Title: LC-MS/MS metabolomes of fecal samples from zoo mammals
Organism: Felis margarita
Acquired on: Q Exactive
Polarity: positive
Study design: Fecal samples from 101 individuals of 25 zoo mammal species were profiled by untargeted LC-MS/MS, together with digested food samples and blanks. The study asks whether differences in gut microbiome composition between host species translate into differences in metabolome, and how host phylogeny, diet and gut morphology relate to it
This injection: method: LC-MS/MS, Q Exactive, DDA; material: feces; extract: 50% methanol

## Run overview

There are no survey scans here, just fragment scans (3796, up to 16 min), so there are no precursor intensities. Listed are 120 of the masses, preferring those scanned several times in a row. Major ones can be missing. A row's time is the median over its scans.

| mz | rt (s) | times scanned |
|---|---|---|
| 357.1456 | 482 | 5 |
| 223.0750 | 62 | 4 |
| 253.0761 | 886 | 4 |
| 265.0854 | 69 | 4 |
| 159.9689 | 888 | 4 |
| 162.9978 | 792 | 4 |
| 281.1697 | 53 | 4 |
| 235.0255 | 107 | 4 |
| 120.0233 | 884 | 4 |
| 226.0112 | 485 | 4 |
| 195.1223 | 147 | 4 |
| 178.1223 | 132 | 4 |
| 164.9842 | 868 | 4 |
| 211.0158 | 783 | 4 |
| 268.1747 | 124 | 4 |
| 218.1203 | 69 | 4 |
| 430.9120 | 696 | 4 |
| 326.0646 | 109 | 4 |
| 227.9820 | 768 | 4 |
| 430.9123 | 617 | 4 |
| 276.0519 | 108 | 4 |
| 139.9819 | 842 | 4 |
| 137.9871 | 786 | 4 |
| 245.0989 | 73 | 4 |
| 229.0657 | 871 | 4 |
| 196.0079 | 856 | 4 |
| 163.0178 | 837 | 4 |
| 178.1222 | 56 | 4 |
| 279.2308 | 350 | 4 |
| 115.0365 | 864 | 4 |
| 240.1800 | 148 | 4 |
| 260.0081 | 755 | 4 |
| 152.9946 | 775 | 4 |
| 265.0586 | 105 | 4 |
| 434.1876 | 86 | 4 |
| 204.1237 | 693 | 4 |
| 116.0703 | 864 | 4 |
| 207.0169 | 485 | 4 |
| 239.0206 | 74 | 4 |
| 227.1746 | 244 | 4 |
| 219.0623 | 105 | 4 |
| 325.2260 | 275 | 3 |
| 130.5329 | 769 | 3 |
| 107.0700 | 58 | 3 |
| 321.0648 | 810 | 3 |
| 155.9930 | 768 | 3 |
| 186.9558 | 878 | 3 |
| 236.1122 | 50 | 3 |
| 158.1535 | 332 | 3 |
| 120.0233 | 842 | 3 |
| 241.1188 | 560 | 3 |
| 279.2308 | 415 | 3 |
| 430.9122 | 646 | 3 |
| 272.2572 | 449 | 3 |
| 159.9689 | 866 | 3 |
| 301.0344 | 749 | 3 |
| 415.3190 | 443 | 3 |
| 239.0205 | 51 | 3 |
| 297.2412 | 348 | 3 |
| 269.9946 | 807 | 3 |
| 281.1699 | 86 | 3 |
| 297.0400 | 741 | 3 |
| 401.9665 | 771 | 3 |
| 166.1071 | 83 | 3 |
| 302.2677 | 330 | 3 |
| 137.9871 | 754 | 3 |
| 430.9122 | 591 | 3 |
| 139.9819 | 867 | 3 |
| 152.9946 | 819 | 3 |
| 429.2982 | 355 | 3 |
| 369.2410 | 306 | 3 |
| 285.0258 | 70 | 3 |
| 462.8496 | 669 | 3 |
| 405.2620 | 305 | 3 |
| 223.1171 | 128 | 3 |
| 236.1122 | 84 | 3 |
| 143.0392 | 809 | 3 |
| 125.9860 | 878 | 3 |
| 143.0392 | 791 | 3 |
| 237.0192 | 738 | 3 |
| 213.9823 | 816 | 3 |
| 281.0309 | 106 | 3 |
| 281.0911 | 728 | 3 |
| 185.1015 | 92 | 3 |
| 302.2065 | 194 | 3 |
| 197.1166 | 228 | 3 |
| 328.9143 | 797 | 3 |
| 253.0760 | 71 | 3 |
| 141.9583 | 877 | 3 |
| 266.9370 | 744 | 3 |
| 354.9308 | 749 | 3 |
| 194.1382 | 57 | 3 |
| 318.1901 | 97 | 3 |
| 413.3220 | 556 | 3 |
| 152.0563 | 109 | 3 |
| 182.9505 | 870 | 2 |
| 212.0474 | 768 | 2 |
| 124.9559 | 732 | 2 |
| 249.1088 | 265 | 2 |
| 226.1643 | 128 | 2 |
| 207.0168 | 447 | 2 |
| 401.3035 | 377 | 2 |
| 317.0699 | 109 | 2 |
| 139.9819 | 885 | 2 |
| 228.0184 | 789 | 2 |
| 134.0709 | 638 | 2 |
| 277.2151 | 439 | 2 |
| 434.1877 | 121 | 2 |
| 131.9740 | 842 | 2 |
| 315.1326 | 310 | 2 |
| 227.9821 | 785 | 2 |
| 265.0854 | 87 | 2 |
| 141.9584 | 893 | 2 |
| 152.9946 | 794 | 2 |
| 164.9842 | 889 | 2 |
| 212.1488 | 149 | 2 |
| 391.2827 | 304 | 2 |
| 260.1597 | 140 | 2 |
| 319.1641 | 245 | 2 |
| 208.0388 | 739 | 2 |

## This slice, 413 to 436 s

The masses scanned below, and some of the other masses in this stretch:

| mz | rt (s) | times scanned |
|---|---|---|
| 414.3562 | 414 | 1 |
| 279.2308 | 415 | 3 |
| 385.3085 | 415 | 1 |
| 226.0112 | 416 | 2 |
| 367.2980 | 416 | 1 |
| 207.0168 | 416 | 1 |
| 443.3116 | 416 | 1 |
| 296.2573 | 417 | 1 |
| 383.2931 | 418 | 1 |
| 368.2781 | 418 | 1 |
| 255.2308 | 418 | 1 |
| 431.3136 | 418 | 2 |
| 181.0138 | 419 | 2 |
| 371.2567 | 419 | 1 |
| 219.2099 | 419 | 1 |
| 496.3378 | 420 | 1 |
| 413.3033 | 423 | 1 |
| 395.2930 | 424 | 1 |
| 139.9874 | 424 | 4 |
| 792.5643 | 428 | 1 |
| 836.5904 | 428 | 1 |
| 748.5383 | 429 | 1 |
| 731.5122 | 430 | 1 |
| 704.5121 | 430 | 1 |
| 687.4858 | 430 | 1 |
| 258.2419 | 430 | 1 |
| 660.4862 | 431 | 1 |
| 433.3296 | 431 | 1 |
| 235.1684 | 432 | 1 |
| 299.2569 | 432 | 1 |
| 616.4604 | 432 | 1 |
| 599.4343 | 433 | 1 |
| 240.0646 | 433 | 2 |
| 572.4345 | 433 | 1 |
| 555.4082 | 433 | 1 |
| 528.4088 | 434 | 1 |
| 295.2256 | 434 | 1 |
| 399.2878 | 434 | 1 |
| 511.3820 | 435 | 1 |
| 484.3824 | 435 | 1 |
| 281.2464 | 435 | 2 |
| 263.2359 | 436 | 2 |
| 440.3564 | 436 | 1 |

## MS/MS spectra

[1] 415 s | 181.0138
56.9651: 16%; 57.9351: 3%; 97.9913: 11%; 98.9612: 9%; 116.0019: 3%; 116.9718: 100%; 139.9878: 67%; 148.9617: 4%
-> Likely inorganic or metal-containing ion. Confidence 0.80.

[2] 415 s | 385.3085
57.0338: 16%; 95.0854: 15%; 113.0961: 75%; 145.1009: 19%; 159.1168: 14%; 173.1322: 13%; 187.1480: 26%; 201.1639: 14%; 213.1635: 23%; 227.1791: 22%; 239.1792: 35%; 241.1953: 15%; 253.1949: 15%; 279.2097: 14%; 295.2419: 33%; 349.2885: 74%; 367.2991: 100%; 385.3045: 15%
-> The ion is C26H41O2+. Confidence 0.99. Likely class: Steroids and steroid derivatives.
Ranked candidates for C26H44O4 [M+H-2H2O]+: 29% CCC(=O)CCC(C)C1CCC2C3C(O)CC4CC(O)CCC4(C)C3CC(O)C12C; 5% CCC(=O)CCC(C)C1CCC2C3CC(O)C4CC(O)CCC4(C)C3CC(O)C12C; 4% CC(=O)CCC(C)C1CCC2C3C(O)CC4(C)CC(O)CCC4(C)C3CC(O)C12C; 3% CCC(=O)CCC(C)C1CCC2C3CC(O)C4(O)CC(O)CCC4(C)C3CCC12C (in silico); 59% not listed
Annotated peaks: m/z 57.0338 C3H5O+; m/z 95.0854 C7H11+; m/z 113.0961 C7H13O+; m/z 145.1009 C11H13+; m/z 159.1168 C12H15+; m/z 173.1322 C13H17+; m/z 187.1480 C14H19+; m/z 201.1639 C15H21+; m/z 213.1635 C16H21+; m/z 227.1791 C17H23+; m/z 239.1792 C18H23+; m/z 241.1953 C18H25+; m/z 253.1949 C19H25+; m/z 295.2419 C22H31+ (C4H10O2 lost); m/z 349.2885 C26H37+ (2 H2O lost); m/z 367.2991 C26H39O+ (H2O lost)

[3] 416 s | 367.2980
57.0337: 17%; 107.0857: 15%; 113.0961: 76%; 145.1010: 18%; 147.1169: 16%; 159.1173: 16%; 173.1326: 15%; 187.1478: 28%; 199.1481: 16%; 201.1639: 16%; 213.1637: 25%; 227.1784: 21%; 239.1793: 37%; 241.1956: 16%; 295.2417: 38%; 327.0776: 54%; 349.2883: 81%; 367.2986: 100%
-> The ion is C26H39O+. Confidence 0.96.
Annotated peaks: m/z 57.0337 C3H5O+; m/z 107.0857 C8H11+; m/z 113.0961 C7H13O+; m/z 145.1010 C11H13+; m/z 147.1169 C11H15+; m/z 159.1173 C12H15+; m/z 173.1326 C13H17+; m/z 187.1478 C14H19+; m/z 199.1481 C15H19+; m/z 201.1639 C15H21+; m/z 213.1637 C16H21+; m/z 227.1784 C17H23+; m/z 239.1793 C18H23+; m/z 241.1956 C18H25+; m/z 295.2417 C22H31+ (C4H8O lost); m/z 349.2883 C26H37+ (H2O lost); m/z 367.2986 C26H39O+ precursor

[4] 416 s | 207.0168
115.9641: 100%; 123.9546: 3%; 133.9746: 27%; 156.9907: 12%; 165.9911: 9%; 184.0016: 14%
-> Likely inorganic or metal-containing ion. Confidence 0.80.

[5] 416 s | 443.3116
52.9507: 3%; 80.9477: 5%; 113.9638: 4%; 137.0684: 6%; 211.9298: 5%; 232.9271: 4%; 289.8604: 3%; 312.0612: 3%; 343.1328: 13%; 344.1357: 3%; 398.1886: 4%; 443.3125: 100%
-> Ion formula probably C26H44NaO4+. Another ion of the same compound would help confirm this.

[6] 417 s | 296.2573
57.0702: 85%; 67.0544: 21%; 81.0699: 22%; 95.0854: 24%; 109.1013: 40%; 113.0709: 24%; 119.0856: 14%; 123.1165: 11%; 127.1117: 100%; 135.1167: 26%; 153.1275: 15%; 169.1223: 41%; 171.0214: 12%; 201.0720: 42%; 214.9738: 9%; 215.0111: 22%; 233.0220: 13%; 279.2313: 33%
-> The ion is C18H34NO2+. Confidence 0.99.
Annotated peaks: m/z 57.0702 C4H9+; m/z 67.0544 C5H7+; m/z 81.0699 C6H9+; m/z 95.0854 C7H11+; m/z 109.1013 C8H13+; m/z 119.0856 C9H11+; m/z 123.1165 C9H15+; m/z 127.1117 C8H15O+; m/z 135.1167 C10H15+; m/z 153.1275 C10H17O+; m/z 169.1223 C10H17O2+; m/z 279.2313 C18H31O2+ (NH3 lost)

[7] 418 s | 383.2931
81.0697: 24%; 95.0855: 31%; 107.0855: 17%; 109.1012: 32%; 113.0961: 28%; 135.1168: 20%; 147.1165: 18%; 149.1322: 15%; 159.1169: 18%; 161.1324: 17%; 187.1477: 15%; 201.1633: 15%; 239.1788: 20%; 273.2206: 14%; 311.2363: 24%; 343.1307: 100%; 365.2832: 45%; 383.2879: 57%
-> Neutral losses: H2O to 365.2832. Low-mass fragments fit 161.1324 C12H17+, 159.1169 C12H15+, 149.1322 C11H17+, 147.1165 C11H15+, 135.1168 C10H15+, 113.0961 C7H13O+, 109.1012 C8H13+, 107.0855 C8H11+, 95.0855 C7H11+, 81.0697 C6H9+.

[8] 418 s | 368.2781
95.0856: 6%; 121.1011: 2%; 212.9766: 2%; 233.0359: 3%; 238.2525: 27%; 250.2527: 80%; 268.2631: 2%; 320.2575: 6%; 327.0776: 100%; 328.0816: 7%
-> Ion formula probably C21H38NO4+. Confidence 0.82.
Annotated peaks: m/z 95.0856 C7H11+; m/z 238.2525 C16H32N+; m/z 250.2527 C17H32N+; m/z 320.2575 C20H34NO2+ (CH4O2 lost)

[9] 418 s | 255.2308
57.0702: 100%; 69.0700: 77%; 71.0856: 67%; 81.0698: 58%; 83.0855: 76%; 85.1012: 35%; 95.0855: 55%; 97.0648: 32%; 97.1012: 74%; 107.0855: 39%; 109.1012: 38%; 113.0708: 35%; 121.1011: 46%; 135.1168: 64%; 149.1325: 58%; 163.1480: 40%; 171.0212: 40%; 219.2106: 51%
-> The ion is C16H31O2+. Confidence 1.00.
Annotated peaks: m/z 57.0702 C4H9+; m/z 69.0700 C5H9+; m/z 71.0856 C5H11+; m/z 81.0698 C6H9+; m/z 83.0855 C6H11+; m/z 85.1012 C6H13+; m/z 95.0855 C7H11+; m/z 97.0648 C6H9O+; m/z 97.1012 C7H13+; m/z 107.0855 C8H11+; m/z 109.1012 C8H13+; m/z 121.1011 C9H13+; m/z 135.1168 C10H15+; m/z 219.2106 C16H27+ (2 H2O lost)

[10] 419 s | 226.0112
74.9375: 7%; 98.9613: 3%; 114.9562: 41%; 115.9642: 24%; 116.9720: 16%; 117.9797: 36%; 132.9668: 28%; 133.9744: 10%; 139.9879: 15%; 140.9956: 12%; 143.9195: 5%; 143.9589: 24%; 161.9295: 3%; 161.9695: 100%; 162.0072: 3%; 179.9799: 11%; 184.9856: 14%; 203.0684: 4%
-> Likely inorganic or metal-containing ion. Confidence 0.80.

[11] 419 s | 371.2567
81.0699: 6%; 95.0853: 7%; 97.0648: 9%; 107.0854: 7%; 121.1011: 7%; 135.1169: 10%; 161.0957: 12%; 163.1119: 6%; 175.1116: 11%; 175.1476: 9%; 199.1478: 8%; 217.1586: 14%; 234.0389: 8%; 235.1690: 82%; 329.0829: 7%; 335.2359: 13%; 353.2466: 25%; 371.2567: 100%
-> Likely 3-oxochola-4,6-dien-24-oate, CC(CCC(=O)O)C1CCC2C3C=CC4=CC(=O)CCC4(C)C3CCC12C (C24H34O3, [M+H]+). Confidence 0.84.
Ranked candidates for C24H34O3 [M+H]+: 84% 3-oxochola-4,6-dien-24-oate, CC(CCC(=O)O)C1CCC2C3C=CC4=CC(=O)CCC4(C)C3CCC12C; 3% C=CCC1CC2=CC(=O)CCC2(C)C2CCC3(C)C(CC(=O)O)CCC3C12; 13% not listed
Annotated peaks: m/z 81.0699 C6H9+; m/z 95.0853 C7H11+; m/z 97.0648 C6H9O+; m/z 107.0854 C8H11+; m/z 121.1011 C9H13+; m/z 135.1169 C10H15+; m/z 161.0957 C11H13O+; m/z 163.1119 C11H15O+; m/z 175.1116 C12H15O+; m/z 175.1476 C13H19+; m/z 199.1478 C15H19+; m/z 217.1586 C15H21O+; m/z 235.1690 C15H23O2+; m/z 335.2359 C24H31O+ (2 H2O lost); m/z 353.2466 C24H33O2+ (H2O lost); m/z 371.2567 C24H35O3+ precursor

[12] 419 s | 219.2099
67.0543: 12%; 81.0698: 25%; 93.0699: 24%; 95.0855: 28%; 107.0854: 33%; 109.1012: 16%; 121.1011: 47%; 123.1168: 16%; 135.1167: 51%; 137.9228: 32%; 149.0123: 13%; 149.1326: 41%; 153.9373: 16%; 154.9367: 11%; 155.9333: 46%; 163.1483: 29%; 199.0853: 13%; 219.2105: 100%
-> The ion is C16H27+. Confidence 0.99.
Annotated peaks: m/z 67.0543 C5H7+; m/z 81.0698 C6H9+; m/z 93.0699 C7H9+; m/z 95.0855 C7H11+; m/z 107.0854 C8H11+; m/z 109.1012 C8H13+; m/z 121.1011 C9H13+ (C7H14 lost); m/z 123.1168 C9H15+ (C7H12 lost); m/z 135.1167 C10H15+ (C6H12 lost); m/z 149.1326 C11H17+ (C5H10 lost); m/z 163.1483 C12H19+ (C4H8 lost); m/z 219.2105 C16H27+ precursor

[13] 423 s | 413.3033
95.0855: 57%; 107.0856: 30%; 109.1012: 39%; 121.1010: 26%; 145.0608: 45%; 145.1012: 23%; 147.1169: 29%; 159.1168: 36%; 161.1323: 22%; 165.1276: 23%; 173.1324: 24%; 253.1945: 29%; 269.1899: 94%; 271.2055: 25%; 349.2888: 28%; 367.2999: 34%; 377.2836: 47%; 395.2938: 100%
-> The ion is C27H41O3+. Confidence 1.00.
Annotated peaks: m/z 95.0855 C7H11+; m/z 107.0856 C8H11+; m/z 109.1012 C8H13+; m/z 121.1010 C9H13+; m/z 145.1012 C11H13+; m/z 147.1169 C11H15+; m/z 159.1168 C12H15+; m/z 161.1323 C12H17+; m/z 165.1276 C11H17O+; m/z 173.1324 C13H17+; m/z 253.1945 C19H25+; m/z 269.1899 C19H25O+; m/z 271.2055 C19H27O+; m/z 349.2888 C26H37+ (CH2O2 + H2O lost); m/z 367.2999 C26H39O+ (CH2O2 lost); m/z 377.2836 C27H37O+ (2 H2O lost); m/z 395.2938 C27H39O2+ (H2O lost)

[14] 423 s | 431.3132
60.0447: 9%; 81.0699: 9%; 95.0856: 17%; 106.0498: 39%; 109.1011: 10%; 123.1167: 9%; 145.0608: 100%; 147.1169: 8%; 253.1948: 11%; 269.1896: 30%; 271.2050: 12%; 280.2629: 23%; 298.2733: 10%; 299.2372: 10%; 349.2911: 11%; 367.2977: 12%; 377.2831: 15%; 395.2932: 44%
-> The ion is C27H43O4+. This scan alone may not settle the call.

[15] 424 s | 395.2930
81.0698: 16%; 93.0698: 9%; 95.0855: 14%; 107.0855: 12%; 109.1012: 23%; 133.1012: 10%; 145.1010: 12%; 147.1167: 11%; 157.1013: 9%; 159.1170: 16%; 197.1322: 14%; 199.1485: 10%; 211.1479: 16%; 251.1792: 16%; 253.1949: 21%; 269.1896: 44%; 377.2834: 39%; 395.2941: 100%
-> The ion is C27H39O2+. Confidence 1.00.
Annotated peaks: m/z 81.0698 C6H9+; m/z 93.0698 C7H9+; m/z 95.0855 C7H11+; m/z 107.0855 C8H11+; m/z 109.1012 C8H13+; m/z 133.1012 C10H13+; m/z 145.1010 C11H13+; m/z 147.1167 C11H15+; m/z 157.1013 C12H13+; m/z 159.1170 C12H15+; m/z 197.1322 C15H17+; m/z 199.1485 C15H19+; m/z 211.1479 C16H19+; m/z 251.1792 C19H23+; m/z 253.1949 C19H25+; m/z 269.1896 C19H25O+; m/z 377.2834 C27H37O+ (H2O lost); m/z 395.2941 C27H39O2+ precursor

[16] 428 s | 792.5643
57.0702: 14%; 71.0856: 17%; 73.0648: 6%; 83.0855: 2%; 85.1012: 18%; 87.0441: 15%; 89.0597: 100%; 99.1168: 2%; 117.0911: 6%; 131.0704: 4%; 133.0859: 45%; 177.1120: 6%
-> [M+NH4]+ of C38H78O15; probably CCCCCCCCCCOCCOCCOCCOCCOCCOCCOCCOCCOCCOCCOCCOCCOCCOCCO or a near isomer. Confidence 0.71. Likely class: Organooxygen compounds.
Annotated peaks: m/z 57.0702 C4H9+; m/z 71.0856 C5H11+; m/z 73.0648 C4H9O+; m/z 85.1012 C6H13+; m/z 87.0441 C4H7O2+; m/z 89.0597 C4H9O2+; m/z 117.0911 C6H13O2+; m/z 133.0859 C6H13O3+; m/z 177.1120 C8H17O4+

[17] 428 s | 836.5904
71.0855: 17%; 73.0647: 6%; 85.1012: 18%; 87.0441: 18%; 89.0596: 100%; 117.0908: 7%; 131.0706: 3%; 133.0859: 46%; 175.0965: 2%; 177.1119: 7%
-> Ion C40H86NO16+, likely [M+NH4]+ of C40H82O16; structure open. Confidence 0.91.
Ranked candidates for C40H82O16 [M+NH4]+: 48% CCCCCCCCCCOCCOCCOCCOCCOCCOCCOCCOCCOCCOCCOCCOCCOCCOCCOCCO; 52% not listed
Annotated peaks: m/z 71.0855 C5H11+; m/z 73.0647 C4H9O+; m/z 85.1012 C6H13+; m/z 87.0441 C4H7O2+; m/z 89.0596 C4H9O2+; m/z 117.0908 C6H13O2+; m/z 133.0859 C6H13O3+; m/z 177.1119 C8H17O4+

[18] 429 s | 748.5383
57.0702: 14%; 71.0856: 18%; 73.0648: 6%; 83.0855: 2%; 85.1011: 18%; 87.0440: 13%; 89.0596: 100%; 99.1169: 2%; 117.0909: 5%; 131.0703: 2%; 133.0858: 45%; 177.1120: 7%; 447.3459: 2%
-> Tentatively CCCCCCCCCCOCCOCCOCCOCCOCCOCCOCCOCCOCCOCCOCCOCCOCCO or a related isomer (C36H74O14, [M+NH4]+). Confidence 0.61.
Annotated peaks: m/z 57.0702 C4H9+; m/z 71.0856 C5H11+; m/z 73.0648 C4H9O+; m/z 85.1011 C6H13+; m/z 87.0440 C4H7O2+; m/z 89.0596 C4H9O2+; m/z 117.0909 C6H13O2+; m/z 133.0858 C6H13O3+; m/z 177.1120 C8H17O4+

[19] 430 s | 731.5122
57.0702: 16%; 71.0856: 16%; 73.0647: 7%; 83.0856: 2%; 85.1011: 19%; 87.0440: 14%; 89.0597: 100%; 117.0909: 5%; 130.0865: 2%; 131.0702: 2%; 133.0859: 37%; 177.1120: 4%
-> Appears at about the same time as scan 18, and together they fit one molecule, C36H74O14, as [M+NH4]+ there and [M+H]+ here. That would make the ion C36H75O14+.
Annotated peaks: m/z 57.0702 C4H9+; m/z 71.0856 C5H11+; m/z 73.0647 C4H9O+; m/z 85.1011 C6H13+; m/z 87.0440 C4H7O2+; m/z 89.0597 C4H9O2+; m/z 117.0909 C6H13O2+; m/z 133.0859 C6H13O3+; m/z 177.1120 C8H17O4+

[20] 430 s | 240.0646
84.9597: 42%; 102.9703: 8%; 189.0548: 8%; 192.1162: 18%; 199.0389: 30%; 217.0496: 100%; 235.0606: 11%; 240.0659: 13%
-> Probably not a sample metabolite as such: calcium adduct ion, CaC8H14N3O3+. Confidence 0.84.

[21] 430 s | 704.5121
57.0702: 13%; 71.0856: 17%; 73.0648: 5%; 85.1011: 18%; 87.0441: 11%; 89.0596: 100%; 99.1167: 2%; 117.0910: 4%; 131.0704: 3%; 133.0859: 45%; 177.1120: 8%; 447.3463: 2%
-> Tentatively CCCCCCCCCCOCCOCCOCCOCCOCCOCCOCCOCCOCCOCCOCCOCCO or a related isomer (C34H70O13, [M+NH4]+). Confidence 0.58.
Annotated peaks: m/z 57.0702 C4H9+; m/z 71.0856 C5H11+; m/z 73.0648 C4H9O+; m/z 85.1011 C6H13+; m/z 87.0441 C4H7O2+; m/z 89.0596 C4H9O2+; m/z 117.0910 C6H13O2+; m/z 133.0859 C6H13O3+; m/z 177.1120 C8H17O4+

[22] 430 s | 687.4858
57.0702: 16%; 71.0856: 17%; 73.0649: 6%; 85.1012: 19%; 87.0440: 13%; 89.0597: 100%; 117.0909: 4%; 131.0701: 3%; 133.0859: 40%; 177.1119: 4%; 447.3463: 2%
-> Appears at about the same time as scan 21, and together they fit one molecule, C34H70O13, as [M+NH4]+ there and [M+H]+ here. The ion is then C34H71O13+.
Annotated peaks: m/z 57.0702 C4H9+; m/z 71.0856 C5H11+; m/z 73.0649 C4H9O+; m/z 85.1012 C6H13+; m/z 87.0440 C4H7O2+; m/z 89.0597 C4H9O2+; m/z 133.0859 C6H13O3+; m/z 177.1119 C8H17O4+

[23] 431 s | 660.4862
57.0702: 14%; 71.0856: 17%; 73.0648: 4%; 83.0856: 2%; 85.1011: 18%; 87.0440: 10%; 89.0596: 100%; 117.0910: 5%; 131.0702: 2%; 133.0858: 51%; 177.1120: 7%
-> Tentatively CCCCCCCCCCOCCOCCOCCOCCOCCOCCOCCOCCOCCOCCOCCO or a related isomer (C32H66O12, [M+NH4]+). Confidence 0.61. Likely class: Organooxygen compounds.
Annotated peaks: m/z 57.0702 C4H9+; m/z 71.0856 C5H11+; m/z 73.0648 C4H9O+; m/z 85.1011 C6H13+; m/z 87.0440 C4H7O2+; m/z 89.0596 C4H9O2+; m/z 117.0910 C6H13O2+; m/z 133.0858 C6H13O3+; m/z 177.1120 C8H17O4+

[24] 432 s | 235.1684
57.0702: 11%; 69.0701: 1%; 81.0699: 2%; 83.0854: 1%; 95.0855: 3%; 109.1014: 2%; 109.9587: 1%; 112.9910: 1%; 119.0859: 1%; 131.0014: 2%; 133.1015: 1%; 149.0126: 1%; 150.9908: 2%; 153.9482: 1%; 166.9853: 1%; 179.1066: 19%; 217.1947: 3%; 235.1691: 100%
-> Likely 3,5-Ditert-butyl-4-hydroxybenzaldehyde, CC(C)(C)c1cc(C=O)cc(C(C)(C)C)c1O (C15H22O2, [M+H]+). Confidence 0.81.
Ranked candidates for C15H22O2 [M+H]+: 81% 3,5-Ditert-butyl-4-hydroxybenzaldehyde, CC(C)(C)c1cc(C=O)cc(C(C)(C)C)c1O; 6% 3,5-Di-tert-butylsalicylaldehyde, CC(C)(C)c1cc(C=O)c(O)c(C(C)(C)C)c1; 13% not listed
Annotated peaks: m/z 57.0702 C4H9+ (*C(C)(C)C); m/z 69.0701 C5H9+; m/z 81.0699 C6H9+; m/z 83.0854 C6H11+; m/z 95.0855 C7H11+; m/z 109.1014 C8H13+; m/z 119.0859 C9H11+; m/z 133.1015 C10H13+; m/z 179.1066 C11H15O2+ (*c1cc(C=O)cc(C(C)(C)C)c1O); m/z 235.1691 C15H23O2+ precursor

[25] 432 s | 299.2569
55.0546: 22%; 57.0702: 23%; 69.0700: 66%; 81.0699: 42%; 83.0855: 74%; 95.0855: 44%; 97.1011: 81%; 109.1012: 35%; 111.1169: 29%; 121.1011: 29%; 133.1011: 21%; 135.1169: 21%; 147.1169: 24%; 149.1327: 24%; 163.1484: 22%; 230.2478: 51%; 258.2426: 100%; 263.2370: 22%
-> The ion is C18H35O3+. Confidence 1.00.
Annotated peaks: m/z 55.0546 C4H7+; m/z 57.0702 C4H9+; m/z 69.0700 C5H9+; m/z 81.0699 C6H9+; m/z 83.0855 C6H11+; m/z 95.0855 C7H11+; m/z 97.1011 C7H13+; m/z 109.1012 C8H13+; m/z 111.1169 C8H15+; m/z 121.1011 C9H13+; m/z 133.1011 C10H13+; m/z 135.1169 C10H15+; m/z 147.1169 C11H15+; m/z 149.1327 C11H17+; m/z 163.1484 C12H19+; m/z 263.2370 C18H31O+ (2 H2O lost)

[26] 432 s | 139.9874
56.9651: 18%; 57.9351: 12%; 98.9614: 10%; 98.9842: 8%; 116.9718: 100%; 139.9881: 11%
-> Likely inorganic or metal-containing ion. Confidence 0.80.

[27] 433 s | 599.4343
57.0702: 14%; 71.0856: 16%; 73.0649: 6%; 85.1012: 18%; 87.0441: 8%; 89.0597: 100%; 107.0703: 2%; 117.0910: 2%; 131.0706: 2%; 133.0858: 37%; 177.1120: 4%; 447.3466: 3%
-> Tentatively CCCCCCCCCCOCCOCCOCCOCCOCCOCCOCCOCCOCCOCCO or a related isomer (C30H62O11, [M+H]+). Confidence 0.61.
Annotated peaks: m/z 57.0702 C4H9+; m/z 71.0856 C5H11+; m/z 73.0649 C4H9O+; m/z 85.1012 C6H13+; m/z 87.0441 C4H7O2+; m/z 89.0597 C4H9O2+; m/z 133.0858 C6H13O3+; m/z 177.1120 C8H17O4+

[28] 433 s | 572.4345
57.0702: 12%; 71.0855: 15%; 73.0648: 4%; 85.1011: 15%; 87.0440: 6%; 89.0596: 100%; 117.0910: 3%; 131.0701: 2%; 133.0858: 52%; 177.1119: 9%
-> Tentatively CCCCCCCCCCOCCOCCOCCOCCOCCOCCOCCOCCOCCO or a related isomer (C28H58O10, [M+NH4]+). Confidence 0.54. Likely class: Organooxygen compounds.
Annotated peaks: m/z 57.0702 C4H9+; m/z 71.0855 C5H11+; m/z 85.1011 C6H13+; m/z 87.0440 C4H7O2+; m/z 89.0596 C4H9O2+; m/z 133.0858 C6H13O3+; m/z 177.1119 C8H17O4+

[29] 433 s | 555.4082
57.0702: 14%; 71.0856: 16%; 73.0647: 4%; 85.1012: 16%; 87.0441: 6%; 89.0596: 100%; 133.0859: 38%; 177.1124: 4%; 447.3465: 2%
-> Comes out with scan 28, and the two masses fit one molecule, C28H58O10, as [M+NH4]+ there and [M+H]+ here. Tentatively CCCCCCCCCCOCCOCCOCCOCCOCCOCCOCCOCCOCCO or a related isomer (C28H58O10, [M+H]+). Confidence 0.53. Likely class: Organooxygen compounds.
Annotated peaks: m/z 57.0702 C4H9+; m/z 71.0856 C5H11+; m/z 85.1012 C6H13+; m/z 87.0441 C4H7O2+; m/z 89.0596 C4H9O2+; m/z 133.0859 C6H13O3+; m/z 177.1124 C8H17O4+

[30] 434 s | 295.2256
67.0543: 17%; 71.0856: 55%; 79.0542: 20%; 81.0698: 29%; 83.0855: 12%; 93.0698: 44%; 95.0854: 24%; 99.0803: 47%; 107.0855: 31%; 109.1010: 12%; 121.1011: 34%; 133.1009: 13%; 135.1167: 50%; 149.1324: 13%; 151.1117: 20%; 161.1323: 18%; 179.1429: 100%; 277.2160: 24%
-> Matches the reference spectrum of FA 18:3;O: C18H30O3, ion [M+H]+.
Annotated peaks: m/z 67.0543 C5H7+; m/z 71.0856 C5H11+; m/z 79.0542 C6H7+; m/z 81.0698 C6H9+; m/z 83.0855 C6H11+; m/z 93.0698 C7H9+; m/z 95.0854 C7H11+; m/z 99.0803 C6H11O+; m/z 107.0855 C8H11+; m/z 109.1010 C8H13+; m/z 121.1011 C9H13+; m/z 133.1009 C10H13+; m/z 135.1167 C10H15+; m/z 149.1324 C11H17+; m/z 151.1117 C10H15O+; m/z 161.1323 C12H17+; m/z 179.1429 C12H19O+; m/z 277.2160 C18H29O2+ (H2O lost)

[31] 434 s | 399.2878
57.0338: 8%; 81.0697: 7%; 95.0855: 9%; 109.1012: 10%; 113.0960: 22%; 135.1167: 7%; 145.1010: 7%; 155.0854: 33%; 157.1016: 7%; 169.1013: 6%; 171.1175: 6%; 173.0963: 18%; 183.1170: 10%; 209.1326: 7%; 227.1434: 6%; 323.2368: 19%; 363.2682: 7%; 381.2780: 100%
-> The ion is C26H39O3+. Confidence 0.99.
Annotated peaks: m/z 57.0338 C3H5O+; m/z 81.0697 C6H9+; m/z 95.0855 C7H11+; m/z 109.1012 C8H13+; m/z 113.0960 C7H13O+; m/z 135.1167 C10H15+; m/z 145.1010 C11H13+; m/z 155.0854 C12H11+; m/z 157.1016 C12H13+; m/z 169.1013 C13H13+; m/z 171.1175 C13H15+; m/z 173.0963 C12H13O+; m/z 183.1170 C14H15+; m/z 209.1326 C16H17+; m/z 227.1434 C16H19O+; m/z 323.2368 C23H31O+ (C3H8O2 lost); m/z 363.2682 C26H35O+ (2 H2O lost); m/z 381.2780 C26H37O2+ (H2O lost)

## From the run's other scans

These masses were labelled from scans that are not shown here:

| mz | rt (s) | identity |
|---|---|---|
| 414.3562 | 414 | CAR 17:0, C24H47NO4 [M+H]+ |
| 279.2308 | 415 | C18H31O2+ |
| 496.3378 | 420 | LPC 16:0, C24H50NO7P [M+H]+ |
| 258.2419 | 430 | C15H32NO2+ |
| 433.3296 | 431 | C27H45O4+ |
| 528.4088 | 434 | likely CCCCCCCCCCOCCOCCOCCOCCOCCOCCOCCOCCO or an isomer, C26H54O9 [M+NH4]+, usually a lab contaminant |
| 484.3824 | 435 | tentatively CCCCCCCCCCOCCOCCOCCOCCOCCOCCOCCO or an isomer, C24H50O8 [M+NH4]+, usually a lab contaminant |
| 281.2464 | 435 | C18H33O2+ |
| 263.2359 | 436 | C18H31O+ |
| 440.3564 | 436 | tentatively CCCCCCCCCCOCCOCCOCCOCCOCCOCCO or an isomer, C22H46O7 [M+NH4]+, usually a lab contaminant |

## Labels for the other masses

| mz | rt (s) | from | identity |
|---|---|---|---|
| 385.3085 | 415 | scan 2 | C26H41O2+ |
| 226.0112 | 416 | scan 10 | probably an inorganic or metal-containing ion |
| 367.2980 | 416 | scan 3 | C26H39O+ |
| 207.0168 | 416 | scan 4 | probably an inorganic or metal-containing ion |
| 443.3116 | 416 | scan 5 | tentatively C26H44NaO4+ |
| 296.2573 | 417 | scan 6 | C18H34NO2+ |
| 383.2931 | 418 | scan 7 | unknown |
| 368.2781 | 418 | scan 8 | tentatively C21H38NO4+ |
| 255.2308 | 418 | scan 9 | C16H31O2+ |
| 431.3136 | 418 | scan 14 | probably C27H43O4+ |
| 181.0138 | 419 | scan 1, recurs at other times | probably an inorganic or metal-containing ion (perhaps background, or a peak's tail) |
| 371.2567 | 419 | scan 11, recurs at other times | likely 3-oxochola-4,6-dien-24-oate, C24H34O3 [M+H]+ (perhaps background, or a peak's tail) |
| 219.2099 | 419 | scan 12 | C16H27+ |
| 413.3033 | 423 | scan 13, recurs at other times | C27H41O3+ (perhaps background, or a peak's tail) |
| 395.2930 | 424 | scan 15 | C27H39O2+ |
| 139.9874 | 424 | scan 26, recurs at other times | probably an inorganic or metal-containing ion (perhaps background, or a peak's tail) |
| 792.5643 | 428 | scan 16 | likely CCCCCCCCCCOCCOCCOCCOCCOCCOCCOCCOCCOCCOCCOCCOCCOCCOCCO or an isomer, C38H78O15 [M+NH4]+, usually a lab contaminant |
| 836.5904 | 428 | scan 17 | probably C40H82O16 [M+NH4]+, in a PEG-type series, so probably a contaminant |
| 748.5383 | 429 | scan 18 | tentatively CCCCCCCCCCOCCOCCOCCOCCOCCOCCOCCOCCOCCOCCOCCOCCOCCO or an isomer, C36H74O14 [M+NH4]+, usually a lab contaminant |
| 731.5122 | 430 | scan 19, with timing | probably [M+H]+ of the molecule that gives 748.5383 (C36H74O14), usually a lab contaminant |
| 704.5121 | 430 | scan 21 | tentatively CCCCCCCCCCOCCOCCOCCOCCOCCOCCOCCOCCOCCOCCOCCOCCO or an isomer, C34H70O13 [M+NH4]+, usually a lab contaminant |
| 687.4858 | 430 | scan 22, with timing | probably [M+H]+ of the molecule that gives 704.5121 (C34H70O13), usually a lab contaminant |
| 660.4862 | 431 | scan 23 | tentatively CCCCCCCCCCOCCOCCOCCOCCOCCOCCOCCOCCOCCOCCOCCO or an isomer, C32H66O12 [M+NH4]+, usually a lab contaminant |
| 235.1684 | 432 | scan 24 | likely 3,5-Ditert-butyl-4-hydroxybenzaldehyde, C15H22O2 [M+H]+, usually a lab contaminant |
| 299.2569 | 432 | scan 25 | C18H35O3+ |
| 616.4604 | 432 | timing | probably [M+NH4]+ of the molecule that gives 599.4343 (tentatively CCCCCCCCCCOCCOCCOCCOCCOCCOCCOCCOCCOCCOCCO or an isomer), usually a lab contaminant |
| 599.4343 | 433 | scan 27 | tentatively CCCCCCCCCCOCCOCCOCCOCCOCCOCCOCCOCCOCCOCCO or an isomer, C30H62O11 [M+H]+, usually a lab contaminant |
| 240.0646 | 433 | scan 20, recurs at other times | probably a calcium adduct ion (perhaps background, or a peak's tail) |
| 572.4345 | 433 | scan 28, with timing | probably [M+NH4]+ of the molecule that gives 555.4082 (tentatively CCCCCCCCCCOCCOCCOCCOCCOCCOCCOCCOCCOCCO or an isomer), usually a lab contaminant |
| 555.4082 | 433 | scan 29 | tentatively CCCCCCCCCCOCCOCCOCCOCCOCCOCCOCCOCCOCCO or an isomer, C28H58O10 [M+H]+, usually a lab contaminant |
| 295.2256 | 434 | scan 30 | putatively FA 18:3;O, C18H30O3 [M+H]+ |
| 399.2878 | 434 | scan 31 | C26H39O3+ |
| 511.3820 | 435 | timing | probably [M+H]+ of the molecule that gives 528.4088 (likely CCCCCCCCCCOCCOCCOCCOCCOCCOCCOCCOCCO or an isomer), usually a lab contaminant |

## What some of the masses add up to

- At 429 s, 2 masses probably come from one molecule, tentatively CCCCCCCCCCOCCOCCOCCOCCOCCOCCOCCOCCOCCOCCOCCOCCOCCO or an isomer (C36H74O14), usually a lab contaminant: 748.5383 [M+NH4]+ and 731.5122 [M+H]+.
- At 430 s, 2 masses probably come from one molecule, tentatively CCCCCCCCCCOCCOCCOCCOCCOCCOCCOCCOCCOCCOCCOCCOCCO or an isomer (C34H70O13), usually a lab contaminant: 704.5121 [M+NH4]+ and 687.4858 [M+H]+.
- At 433 s, 2 masses probably come from one molecule, tentatively CCCCCCCCCCOCCOCCOCCOCCOCCOCCOCCOCCOCCOCCO or an isomer (C30H62O11), usually a lab contaminant: 599.4343 [M+H]+ and 616.4604 [M+NH4]+.
- At 433 s, 2 masses probably come from one molecule, tentatively CCCCCCCCCCOCCOCCOCCOCCOCCOCCOCCOCCOCCO or an isomer (C28H58O10), usually a lab contaminant: 555.4082 [M+H]+ and 572.4345 [M+NH4]+.
- At 434 s, 2 masses probably come from one molecule, likely CCCCCCCCCCOCCOCCOCCOCCOCCOCCOCCOCCO or an isomer (C26H54O9), usually a lab contaminant: 528.4088 [M+NH4]+ and 511.3820 [M+H]+.